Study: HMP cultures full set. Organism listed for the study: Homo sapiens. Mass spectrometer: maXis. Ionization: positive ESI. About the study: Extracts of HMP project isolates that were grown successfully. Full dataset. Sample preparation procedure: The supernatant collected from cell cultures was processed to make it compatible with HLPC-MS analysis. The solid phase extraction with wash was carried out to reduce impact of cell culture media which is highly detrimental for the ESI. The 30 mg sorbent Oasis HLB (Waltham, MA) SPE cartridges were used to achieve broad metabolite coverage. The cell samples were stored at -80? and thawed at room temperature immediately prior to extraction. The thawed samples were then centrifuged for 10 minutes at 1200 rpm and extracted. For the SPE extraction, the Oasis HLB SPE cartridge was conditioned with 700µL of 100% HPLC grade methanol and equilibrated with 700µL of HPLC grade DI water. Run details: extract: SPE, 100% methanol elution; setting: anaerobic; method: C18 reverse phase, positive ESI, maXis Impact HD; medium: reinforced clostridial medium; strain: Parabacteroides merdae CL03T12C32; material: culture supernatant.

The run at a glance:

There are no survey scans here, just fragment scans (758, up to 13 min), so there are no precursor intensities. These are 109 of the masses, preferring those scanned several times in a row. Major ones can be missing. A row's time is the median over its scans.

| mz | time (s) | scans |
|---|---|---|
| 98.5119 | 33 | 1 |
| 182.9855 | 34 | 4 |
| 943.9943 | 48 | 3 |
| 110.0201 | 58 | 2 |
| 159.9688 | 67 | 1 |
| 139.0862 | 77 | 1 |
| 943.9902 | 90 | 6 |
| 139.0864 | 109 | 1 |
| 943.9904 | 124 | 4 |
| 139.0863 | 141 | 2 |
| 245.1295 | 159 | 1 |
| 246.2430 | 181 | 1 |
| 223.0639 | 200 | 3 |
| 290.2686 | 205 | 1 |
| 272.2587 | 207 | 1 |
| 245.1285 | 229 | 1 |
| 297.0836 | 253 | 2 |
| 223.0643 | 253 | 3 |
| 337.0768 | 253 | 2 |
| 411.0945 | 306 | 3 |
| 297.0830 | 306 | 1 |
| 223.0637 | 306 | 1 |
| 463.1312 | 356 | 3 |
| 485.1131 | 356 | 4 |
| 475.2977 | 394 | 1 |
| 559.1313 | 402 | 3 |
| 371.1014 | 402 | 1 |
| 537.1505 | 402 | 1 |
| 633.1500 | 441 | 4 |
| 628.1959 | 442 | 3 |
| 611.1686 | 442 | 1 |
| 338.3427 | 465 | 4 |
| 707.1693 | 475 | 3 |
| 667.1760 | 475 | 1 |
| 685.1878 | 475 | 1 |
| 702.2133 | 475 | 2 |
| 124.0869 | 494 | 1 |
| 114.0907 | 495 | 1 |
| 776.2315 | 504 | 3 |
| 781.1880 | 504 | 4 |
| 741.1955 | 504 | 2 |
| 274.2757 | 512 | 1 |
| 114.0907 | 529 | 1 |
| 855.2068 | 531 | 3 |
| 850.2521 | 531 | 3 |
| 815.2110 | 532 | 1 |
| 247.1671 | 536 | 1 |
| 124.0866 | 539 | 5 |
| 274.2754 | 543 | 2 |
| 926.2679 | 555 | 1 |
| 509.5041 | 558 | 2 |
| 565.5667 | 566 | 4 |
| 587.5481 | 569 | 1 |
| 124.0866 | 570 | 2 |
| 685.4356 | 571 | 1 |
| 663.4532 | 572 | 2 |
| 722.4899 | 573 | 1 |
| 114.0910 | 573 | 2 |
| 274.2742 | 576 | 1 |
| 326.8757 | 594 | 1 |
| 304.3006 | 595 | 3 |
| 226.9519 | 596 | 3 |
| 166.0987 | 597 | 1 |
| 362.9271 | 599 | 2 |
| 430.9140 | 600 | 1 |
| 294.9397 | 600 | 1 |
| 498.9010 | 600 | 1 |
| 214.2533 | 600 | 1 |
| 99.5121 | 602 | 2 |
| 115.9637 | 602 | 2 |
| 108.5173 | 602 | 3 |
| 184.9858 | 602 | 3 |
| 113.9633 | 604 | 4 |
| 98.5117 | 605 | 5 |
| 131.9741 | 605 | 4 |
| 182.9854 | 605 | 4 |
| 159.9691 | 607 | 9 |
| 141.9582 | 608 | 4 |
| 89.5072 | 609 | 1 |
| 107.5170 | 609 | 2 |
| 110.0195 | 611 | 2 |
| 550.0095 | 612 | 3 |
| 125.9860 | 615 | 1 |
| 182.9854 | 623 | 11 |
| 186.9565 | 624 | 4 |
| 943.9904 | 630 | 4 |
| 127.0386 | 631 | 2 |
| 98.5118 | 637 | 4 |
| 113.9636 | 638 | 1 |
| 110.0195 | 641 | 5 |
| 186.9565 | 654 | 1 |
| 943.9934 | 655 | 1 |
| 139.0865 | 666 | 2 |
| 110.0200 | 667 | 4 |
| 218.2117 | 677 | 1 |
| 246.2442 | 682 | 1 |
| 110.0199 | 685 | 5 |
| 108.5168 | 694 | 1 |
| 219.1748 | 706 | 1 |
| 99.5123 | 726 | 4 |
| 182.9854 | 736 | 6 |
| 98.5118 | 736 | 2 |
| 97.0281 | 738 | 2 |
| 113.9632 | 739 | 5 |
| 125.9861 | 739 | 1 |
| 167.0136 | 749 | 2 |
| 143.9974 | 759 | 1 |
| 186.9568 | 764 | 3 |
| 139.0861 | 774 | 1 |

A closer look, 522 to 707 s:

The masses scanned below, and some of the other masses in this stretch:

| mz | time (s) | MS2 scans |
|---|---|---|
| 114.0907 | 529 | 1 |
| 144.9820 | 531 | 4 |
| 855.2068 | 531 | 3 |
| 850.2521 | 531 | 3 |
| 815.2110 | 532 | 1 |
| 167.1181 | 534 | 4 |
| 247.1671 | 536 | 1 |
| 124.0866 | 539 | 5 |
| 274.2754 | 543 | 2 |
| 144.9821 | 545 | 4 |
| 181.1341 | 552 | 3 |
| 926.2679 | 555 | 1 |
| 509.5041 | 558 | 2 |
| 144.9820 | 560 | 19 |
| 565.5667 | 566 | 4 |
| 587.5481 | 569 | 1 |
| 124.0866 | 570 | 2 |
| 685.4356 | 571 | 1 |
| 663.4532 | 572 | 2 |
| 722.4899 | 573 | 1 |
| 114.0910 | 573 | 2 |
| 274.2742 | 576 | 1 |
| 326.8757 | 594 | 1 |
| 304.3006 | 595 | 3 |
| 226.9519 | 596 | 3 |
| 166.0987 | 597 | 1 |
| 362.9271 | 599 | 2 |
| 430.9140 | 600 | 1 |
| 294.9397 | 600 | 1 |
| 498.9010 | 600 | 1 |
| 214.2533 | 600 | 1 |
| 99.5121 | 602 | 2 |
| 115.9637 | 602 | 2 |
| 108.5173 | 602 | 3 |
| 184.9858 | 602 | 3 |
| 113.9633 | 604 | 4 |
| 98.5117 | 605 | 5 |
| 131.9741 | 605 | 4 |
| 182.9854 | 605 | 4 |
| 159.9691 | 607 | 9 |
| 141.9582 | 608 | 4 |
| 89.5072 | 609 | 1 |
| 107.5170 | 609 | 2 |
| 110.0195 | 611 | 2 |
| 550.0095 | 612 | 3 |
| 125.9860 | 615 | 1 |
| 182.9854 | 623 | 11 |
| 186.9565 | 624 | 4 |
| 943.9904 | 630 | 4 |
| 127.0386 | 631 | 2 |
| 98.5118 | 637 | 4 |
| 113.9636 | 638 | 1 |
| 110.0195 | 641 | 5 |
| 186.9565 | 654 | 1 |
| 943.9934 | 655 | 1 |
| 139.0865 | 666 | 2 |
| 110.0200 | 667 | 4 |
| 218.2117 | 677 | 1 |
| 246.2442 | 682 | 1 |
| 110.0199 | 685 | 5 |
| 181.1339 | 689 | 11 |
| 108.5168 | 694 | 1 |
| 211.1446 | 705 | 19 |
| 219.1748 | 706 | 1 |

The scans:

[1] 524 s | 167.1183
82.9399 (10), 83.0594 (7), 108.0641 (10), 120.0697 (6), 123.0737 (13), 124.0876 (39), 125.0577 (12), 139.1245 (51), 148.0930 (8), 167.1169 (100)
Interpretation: Best ion formula, uncertain: C9H15N2O+. A better scan would help confirm this.

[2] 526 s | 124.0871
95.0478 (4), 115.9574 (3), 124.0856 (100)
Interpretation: Composition C6H10N3+; not identified further. A better scan would help confirm this. Estimated probability 0.93.
Fragment ions:
  95.0478 = C4H5N3+•
  124.0856 = precursor
Chance of each structure for C6H9N3 [M+H]+:
  3-methyl-2-methylidenepyrazin-1-amine, C=C1C(C)=NC=CN1N (30%)
  5,5-dimethyl-1,2,4-triazepine, CC1(C)C=CN=NC=N1 (4%)
  2,3,5,6-tetrahydroimidazo[1,2-a]pyrimidine, C1=NC2=NCCN2CC1 (4%)
  something else (62%)

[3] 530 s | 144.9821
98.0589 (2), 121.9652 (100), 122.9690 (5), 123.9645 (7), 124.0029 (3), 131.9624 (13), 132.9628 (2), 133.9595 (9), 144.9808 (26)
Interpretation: Likely inorganic or metal-containing ion. Estimated probability 0.80.

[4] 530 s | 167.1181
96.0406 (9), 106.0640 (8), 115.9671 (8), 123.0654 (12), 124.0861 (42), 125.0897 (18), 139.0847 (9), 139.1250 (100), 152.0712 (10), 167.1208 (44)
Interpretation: Best ion formula, uncertain: C9H15N2O+. A better scan would help confirm this.

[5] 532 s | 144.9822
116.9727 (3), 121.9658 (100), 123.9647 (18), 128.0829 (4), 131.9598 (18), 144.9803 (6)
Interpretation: Likely inorganic or metal-containing ion. Estimated probability 0.80.

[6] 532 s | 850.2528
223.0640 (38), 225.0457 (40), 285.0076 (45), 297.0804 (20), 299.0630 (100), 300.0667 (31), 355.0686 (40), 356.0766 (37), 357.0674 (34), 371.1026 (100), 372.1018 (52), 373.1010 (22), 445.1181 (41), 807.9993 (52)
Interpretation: Likely siloxane background ion. Estimated probability 0.95.

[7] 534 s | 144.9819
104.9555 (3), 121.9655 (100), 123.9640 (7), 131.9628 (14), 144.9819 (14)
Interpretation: Likely inorganic or metal-containing ion. Estimated probability 0.80.

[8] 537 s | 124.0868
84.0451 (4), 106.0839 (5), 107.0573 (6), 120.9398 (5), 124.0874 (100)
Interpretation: Ion C6H10N3+, likely [M+H]+ of C6H9N3; structure open.

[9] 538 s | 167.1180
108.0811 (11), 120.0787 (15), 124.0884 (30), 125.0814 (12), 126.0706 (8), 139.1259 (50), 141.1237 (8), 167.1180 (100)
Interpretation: Best ion formula, uncertain: C9H15N2O+. A better scan would help confirm this.

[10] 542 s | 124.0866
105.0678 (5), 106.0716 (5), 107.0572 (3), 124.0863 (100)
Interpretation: Ion C6H10N3+, likely [M+H]+ of C6H9N3; structure open.

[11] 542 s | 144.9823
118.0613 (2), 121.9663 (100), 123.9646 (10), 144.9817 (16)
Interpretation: Likely inorganic or metal-containing ion. Estimated probability 0.80.

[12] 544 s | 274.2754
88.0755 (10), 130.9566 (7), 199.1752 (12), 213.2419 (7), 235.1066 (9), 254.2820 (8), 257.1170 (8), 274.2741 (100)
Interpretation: Composition C16H36NO2+; not identified further. A better scan would help confirm this.

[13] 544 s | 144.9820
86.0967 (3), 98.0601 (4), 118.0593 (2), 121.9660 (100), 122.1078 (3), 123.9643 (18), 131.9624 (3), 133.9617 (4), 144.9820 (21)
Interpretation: Likely inorganic or metal-containing ion. Estimated probability 0.80.

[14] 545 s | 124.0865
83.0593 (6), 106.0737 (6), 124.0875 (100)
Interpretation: Composition C6H10N3+; not identified further. A better scan would help confirm this.

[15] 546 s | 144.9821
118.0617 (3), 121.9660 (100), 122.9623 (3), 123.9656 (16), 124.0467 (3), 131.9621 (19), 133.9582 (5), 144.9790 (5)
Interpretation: Likely inorganic or metal-containing ion. Estimated probability 0.80.

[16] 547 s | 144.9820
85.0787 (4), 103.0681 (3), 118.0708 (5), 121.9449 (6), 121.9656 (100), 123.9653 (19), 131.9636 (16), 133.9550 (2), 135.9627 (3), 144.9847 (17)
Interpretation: Likely inorganic or metal-containing ion. Estimated probability 0.80.

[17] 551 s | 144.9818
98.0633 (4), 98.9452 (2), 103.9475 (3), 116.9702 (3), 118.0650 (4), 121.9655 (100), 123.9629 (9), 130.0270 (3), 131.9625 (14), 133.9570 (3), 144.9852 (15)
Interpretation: Likely inorganic or metal-containing ion. Estimated probability 0.80.

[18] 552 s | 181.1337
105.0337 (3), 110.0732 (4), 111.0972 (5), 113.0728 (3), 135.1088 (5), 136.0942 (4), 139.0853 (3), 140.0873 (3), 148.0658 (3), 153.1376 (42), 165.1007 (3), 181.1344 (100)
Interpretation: Ion C10H17N2O+, likely [M+H]+ of C10H16N2O; structure open. Estimated probability 0.82.
Fragment ions:
  139.0853 = C7H11N2O+ loss of C3H6
  153.1376 = C9H17N2+ loss of CO
  165.1007 = C9H13N2O+ loss of CH4
  181.1344 = precursor
Chance of each structure for C10H16N2O [M+H]+:
  O=C1CN(C2CC2)CC2CCCN12 (8%)
  2-(3,4-dihydro-2H-pyrrol-4-yl)piperidine-1-carbaldehyde, O=CN1CCCCC1C1C=NCC1 (4%)
  2-(cyclopropylmethyl)-4-propyl-1,4-dihydroimidazol-5-one, CCCC1N=C(CC2CC2)NC1=O (4%)
  something else (84%)

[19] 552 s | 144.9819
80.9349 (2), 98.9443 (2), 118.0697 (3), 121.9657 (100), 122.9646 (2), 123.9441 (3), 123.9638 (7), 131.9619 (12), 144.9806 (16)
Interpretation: Likely inorganic or metal-containing ion. Estimated probability 0.80.

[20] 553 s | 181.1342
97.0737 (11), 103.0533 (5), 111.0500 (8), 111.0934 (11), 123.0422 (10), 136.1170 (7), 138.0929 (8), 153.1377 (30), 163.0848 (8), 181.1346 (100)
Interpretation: Best ion formula, uncertain: C10H17N2O+.

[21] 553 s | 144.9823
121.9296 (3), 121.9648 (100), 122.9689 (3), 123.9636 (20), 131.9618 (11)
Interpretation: Likely inorganic or metal-containing ion. Estimated probability 0.80.

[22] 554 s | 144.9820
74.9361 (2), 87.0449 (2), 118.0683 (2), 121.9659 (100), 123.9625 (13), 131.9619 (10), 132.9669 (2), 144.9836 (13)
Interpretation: Likely inorganic or metal-containing ion. Estimated probability 0.80.

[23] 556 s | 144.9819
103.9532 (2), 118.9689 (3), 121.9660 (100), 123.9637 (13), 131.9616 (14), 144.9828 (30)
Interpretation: Likely inorganic or metal-containing ion. Estimated probability 0.80.

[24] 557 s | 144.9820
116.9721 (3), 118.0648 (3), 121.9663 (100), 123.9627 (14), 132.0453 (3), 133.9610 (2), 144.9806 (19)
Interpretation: Likely inorganic or metal-containing ion. Estimated probability 0.80.

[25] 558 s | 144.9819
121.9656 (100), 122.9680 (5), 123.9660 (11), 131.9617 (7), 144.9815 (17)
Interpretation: Likely inorganic or metal-containing ion. Estimated probability 0.80.

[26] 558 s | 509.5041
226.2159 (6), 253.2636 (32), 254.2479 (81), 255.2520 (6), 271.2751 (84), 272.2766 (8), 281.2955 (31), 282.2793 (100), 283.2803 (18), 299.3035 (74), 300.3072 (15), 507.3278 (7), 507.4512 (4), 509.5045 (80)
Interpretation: Ion C32H65N2O2+, likely [M+H]+ of C32H64N2O2; structure open. Estimated probability 0.91.
Fragment ions:
  226.2159 = C14H28NO+
  253.2636 = C16H33N2+
  254.2479 = C16H32NO+
  271.2751 = C16H35N2O+
  281.2955 = C18H37N2+
  282.2793 = C18H36NO+
  299.3035 = C18H39N2O+
  509.5045 = precursor
Chance of each structure for C32H64N2O2 [M+H]+:
  N-[2-(tetradecanoylamino)ethyl]hexadecanamide, CCCCCCCCCCCCCCCC(=O)NCCNC(=O)CCCCCCCCCCCCC (50%)
  something else (50%)

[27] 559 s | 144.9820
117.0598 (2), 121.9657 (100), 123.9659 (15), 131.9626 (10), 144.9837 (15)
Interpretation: Likely inorganic or metal-containing ion. Estimated probability 0.80.

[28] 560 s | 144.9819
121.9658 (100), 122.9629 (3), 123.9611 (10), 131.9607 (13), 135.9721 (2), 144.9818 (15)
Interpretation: Likely inorganic or metal-containing ion. Estimated probability 0.80.

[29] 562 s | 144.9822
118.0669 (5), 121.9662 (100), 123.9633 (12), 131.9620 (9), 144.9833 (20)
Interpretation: Likely inorganic or metal-containing ion. Estimated probability 0.80.

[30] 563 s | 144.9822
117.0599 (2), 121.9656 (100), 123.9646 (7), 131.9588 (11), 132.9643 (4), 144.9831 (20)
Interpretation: Likely inorganic or metal-containing ion. Estimated probability 0.80.

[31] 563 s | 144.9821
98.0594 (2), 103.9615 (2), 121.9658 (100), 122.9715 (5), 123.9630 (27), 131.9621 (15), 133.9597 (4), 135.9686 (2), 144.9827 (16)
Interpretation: Likely inorganic or metal-containing ion. Estimated probability 0.80.

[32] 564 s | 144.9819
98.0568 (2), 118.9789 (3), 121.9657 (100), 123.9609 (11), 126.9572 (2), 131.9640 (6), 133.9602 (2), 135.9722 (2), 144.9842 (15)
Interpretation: Likely inorganic or metal-containing ion. Estimated probability 0.80.

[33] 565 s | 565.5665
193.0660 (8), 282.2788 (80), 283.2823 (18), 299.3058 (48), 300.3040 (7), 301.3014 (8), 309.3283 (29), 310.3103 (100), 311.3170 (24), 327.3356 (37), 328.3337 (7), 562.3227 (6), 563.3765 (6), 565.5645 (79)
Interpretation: Likely N-[2-(hexadecanoylamino)ethyl]octadecanamide, CCCCCCCCCCCCCCCCCC(=O)NCCNC(=O)CCCCCCCCCCCCCCC or a close isomer (C36H72N2O2, [M+H]+). Estimated probability 0.70.
Fragment ions:
  282.2788 = C18H36NO+
  299.3058 = C18H39N2O+
  310.3103 = C20H40NO+
  327.3356 = C20H43N2O+
  565.5645 = precursor

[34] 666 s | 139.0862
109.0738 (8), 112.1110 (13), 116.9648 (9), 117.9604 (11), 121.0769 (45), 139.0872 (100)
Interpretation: Ion C7H11N2O+, likely [M+H]+ of C7H10N2O; structure open. Estimated probability 0.92.
Fragment ions:
  121.0769 = C7H9N2+ loss of H2O
  139.0872 = precursor
Chance of each structure for C7H10N2O [M+H]+:
  3-(2-methyl-1H-imidazol-5-yl)prop-2-en-1-ol, Cc1ncc(C=CCO)[nH]1 (7%)
  (5-ethenyl-1-methylimidazol-2-yl)methanol, C=Cc1cnc(CO)n1C (6%)
  (4-amino-5-methyl-3-pyridinyl)methanol, Cc1cncc(CO)c1N (6%)
  [2-(methylamino)-3-pyridinyl]methanol, CNc1ncccc1CO (3%)
  something else (78%)

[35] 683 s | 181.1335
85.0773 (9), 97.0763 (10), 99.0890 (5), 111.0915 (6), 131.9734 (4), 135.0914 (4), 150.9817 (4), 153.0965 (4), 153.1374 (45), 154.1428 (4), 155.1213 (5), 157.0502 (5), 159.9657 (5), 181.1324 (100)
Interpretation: Ion C10H17N2O+, likely [M+H]+ of C10H16N2O; structure open. Estimated probability 0.92.
Fragment ions:
  97.0763 = C5H9N2+ loss of C5H8O
  111.0915 = C6H11N2+ loss of C4H6O
  135.0914 = C8H11N2+ loss of C2H6O
  153.1374 = C9H17N2+ loss of CO
  181.1324 = precursor

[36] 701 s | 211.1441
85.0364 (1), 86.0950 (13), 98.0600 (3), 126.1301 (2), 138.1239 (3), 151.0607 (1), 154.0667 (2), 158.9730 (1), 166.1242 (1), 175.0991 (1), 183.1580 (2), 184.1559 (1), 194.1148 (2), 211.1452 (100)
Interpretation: Composition C11H19N2O2+; not identified further. Estimated probability 0.95.
Fragment ions:
  86.0950 = C5H12N+ loss of C6H7NO2
  98.0600 = C5H8NO+ loss of C6H11NO
  211.1452 = precursor

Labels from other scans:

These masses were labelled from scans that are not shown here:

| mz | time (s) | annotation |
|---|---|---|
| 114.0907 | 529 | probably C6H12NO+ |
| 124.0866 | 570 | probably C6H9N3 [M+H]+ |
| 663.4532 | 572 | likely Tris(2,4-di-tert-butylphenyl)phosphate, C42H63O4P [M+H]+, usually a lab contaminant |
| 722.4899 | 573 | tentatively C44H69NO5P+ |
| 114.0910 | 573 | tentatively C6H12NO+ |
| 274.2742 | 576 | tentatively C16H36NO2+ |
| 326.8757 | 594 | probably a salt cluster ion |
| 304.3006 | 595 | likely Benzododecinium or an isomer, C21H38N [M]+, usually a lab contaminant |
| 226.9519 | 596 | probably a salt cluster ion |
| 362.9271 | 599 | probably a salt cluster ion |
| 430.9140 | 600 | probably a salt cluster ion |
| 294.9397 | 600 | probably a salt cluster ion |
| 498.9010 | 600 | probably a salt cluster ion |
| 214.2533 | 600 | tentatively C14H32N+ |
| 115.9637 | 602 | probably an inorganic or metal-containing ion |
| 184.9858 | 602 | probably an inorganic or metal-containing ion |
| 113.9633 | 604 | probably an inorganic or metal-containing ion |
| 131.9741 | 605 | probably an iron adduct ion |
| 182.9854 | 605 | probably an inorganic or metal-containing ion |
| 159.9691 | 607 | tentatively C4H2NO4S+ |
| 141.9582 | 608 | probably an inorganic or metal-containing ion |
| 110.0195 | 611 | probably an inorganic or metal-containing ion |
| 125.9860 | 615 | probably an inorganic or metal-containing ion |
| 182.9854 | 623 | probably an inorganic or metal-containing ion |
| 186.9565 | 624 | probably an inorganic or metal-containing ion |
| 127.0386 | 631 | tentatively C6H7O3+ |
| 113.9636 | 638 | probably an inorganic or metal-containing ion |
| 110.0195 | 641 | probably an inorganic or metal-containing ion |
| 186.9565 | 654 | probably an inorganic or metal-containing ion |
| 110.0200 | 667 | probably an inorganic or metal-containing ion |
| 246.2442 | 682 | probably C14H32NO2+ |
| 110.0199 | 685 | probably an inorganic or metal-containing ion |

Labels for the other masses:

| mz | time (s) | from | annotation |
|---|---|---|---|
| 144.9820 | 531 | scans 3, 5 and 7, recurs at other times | probably an inorganic or metal-containing ion (perhaps background, or a peak's tail) |
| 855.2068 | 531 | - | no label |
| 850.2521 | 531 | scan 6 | probably a siloxane background ion |
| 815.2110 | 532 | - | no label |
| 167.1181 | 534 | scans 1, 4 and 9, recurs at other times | tentatively C9H15N2O+ (perhaps background, or a peak's tail) |
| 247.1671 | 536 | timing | probably [2M+H]+ of the molecule that gives 124.0866 (C6H9N3) |
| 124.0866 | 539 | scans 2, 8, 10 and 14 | probably C6H9N3 [M+H]+ |
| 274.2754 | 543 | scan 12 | probably C16H36NO2+ |
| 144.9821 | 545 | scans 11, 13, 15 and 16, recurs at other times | probably an inorganic or metal-containing ion (perhaps background, or a peak's tail) |
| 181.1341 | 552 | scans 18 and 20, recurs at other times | probably C10H16N2O [M+H]+ (perhaps background, or a peak's tail) |
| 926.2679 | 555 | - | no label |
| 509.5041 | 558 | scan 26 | probably C32H64N2O2 [M+H]+ |
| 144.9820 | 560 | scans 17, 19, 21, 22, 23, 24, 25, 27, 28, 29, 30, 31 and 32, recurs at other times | probably an inorganic or metal-containing ion (perhaps background, or a peak's tail) |
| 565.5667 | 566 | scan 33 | likely N-[2-(hexadecanoylamino)ethyl]octadecanamide or an isomer, C36H72N2O2 [M+H]+, usually a lab contaminant |
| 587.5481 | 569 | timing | probably [M+Na]+ of the molecule that gives 565.5667 (likely N-[2-(hexadecanoylamino)ethyl]octadecanamide or an isomer), usually a lab contaminant |
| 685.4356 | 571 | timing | probably [M+Na]+ of the molecule that gives 663.4532 (likely Tris(2,4-di-tert-butylphenyl)phosphate), usually a lab contaminant |
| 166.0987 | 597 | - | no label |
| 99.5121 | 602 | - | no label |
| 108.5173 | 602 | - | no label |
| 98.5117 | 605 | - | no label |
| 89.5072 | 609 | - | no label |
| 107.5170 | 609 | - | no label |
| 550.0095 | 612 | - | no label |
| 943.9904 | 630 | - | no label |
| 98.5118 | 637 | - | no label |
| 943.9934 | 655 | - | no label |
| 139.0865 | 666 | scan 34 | probably C7H10N2O [M+H]+ |
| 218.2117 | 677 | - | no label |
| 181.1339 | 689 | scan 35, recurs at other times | probably C10H16N2O [M+H]+ (perhaps background, or a peak's tail) |
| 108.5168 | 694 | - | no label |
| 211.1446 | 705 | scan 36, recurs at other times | C11H19N2O2+ (perhaps background, or a peak's tail) |
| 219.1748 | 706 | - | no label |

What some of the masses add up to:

- At 539 s, 2 masses probably come from one molecule, C6H9N3: 124.0866 [M+H]+ and 247.1671 [2M+H]+.
- At 566 s, 2 masses probably come from one molecule, likely N-[2-(hexadecanoylamino)ethyl]octadecanamide or an isomer (C36H72N2O2), usually a lab contaminant: 565.5667 [M+H]+ and 587.5481 [M+Na]+.
- At 572 s, 2 masses probably come from one molecule, likely Tris(2,4-di-tert-butylphenyl)phosphate (C42H63O4P), usually a lab contaminant: 663.4532 [M+H]+ and 685.4356 [M+Na]+.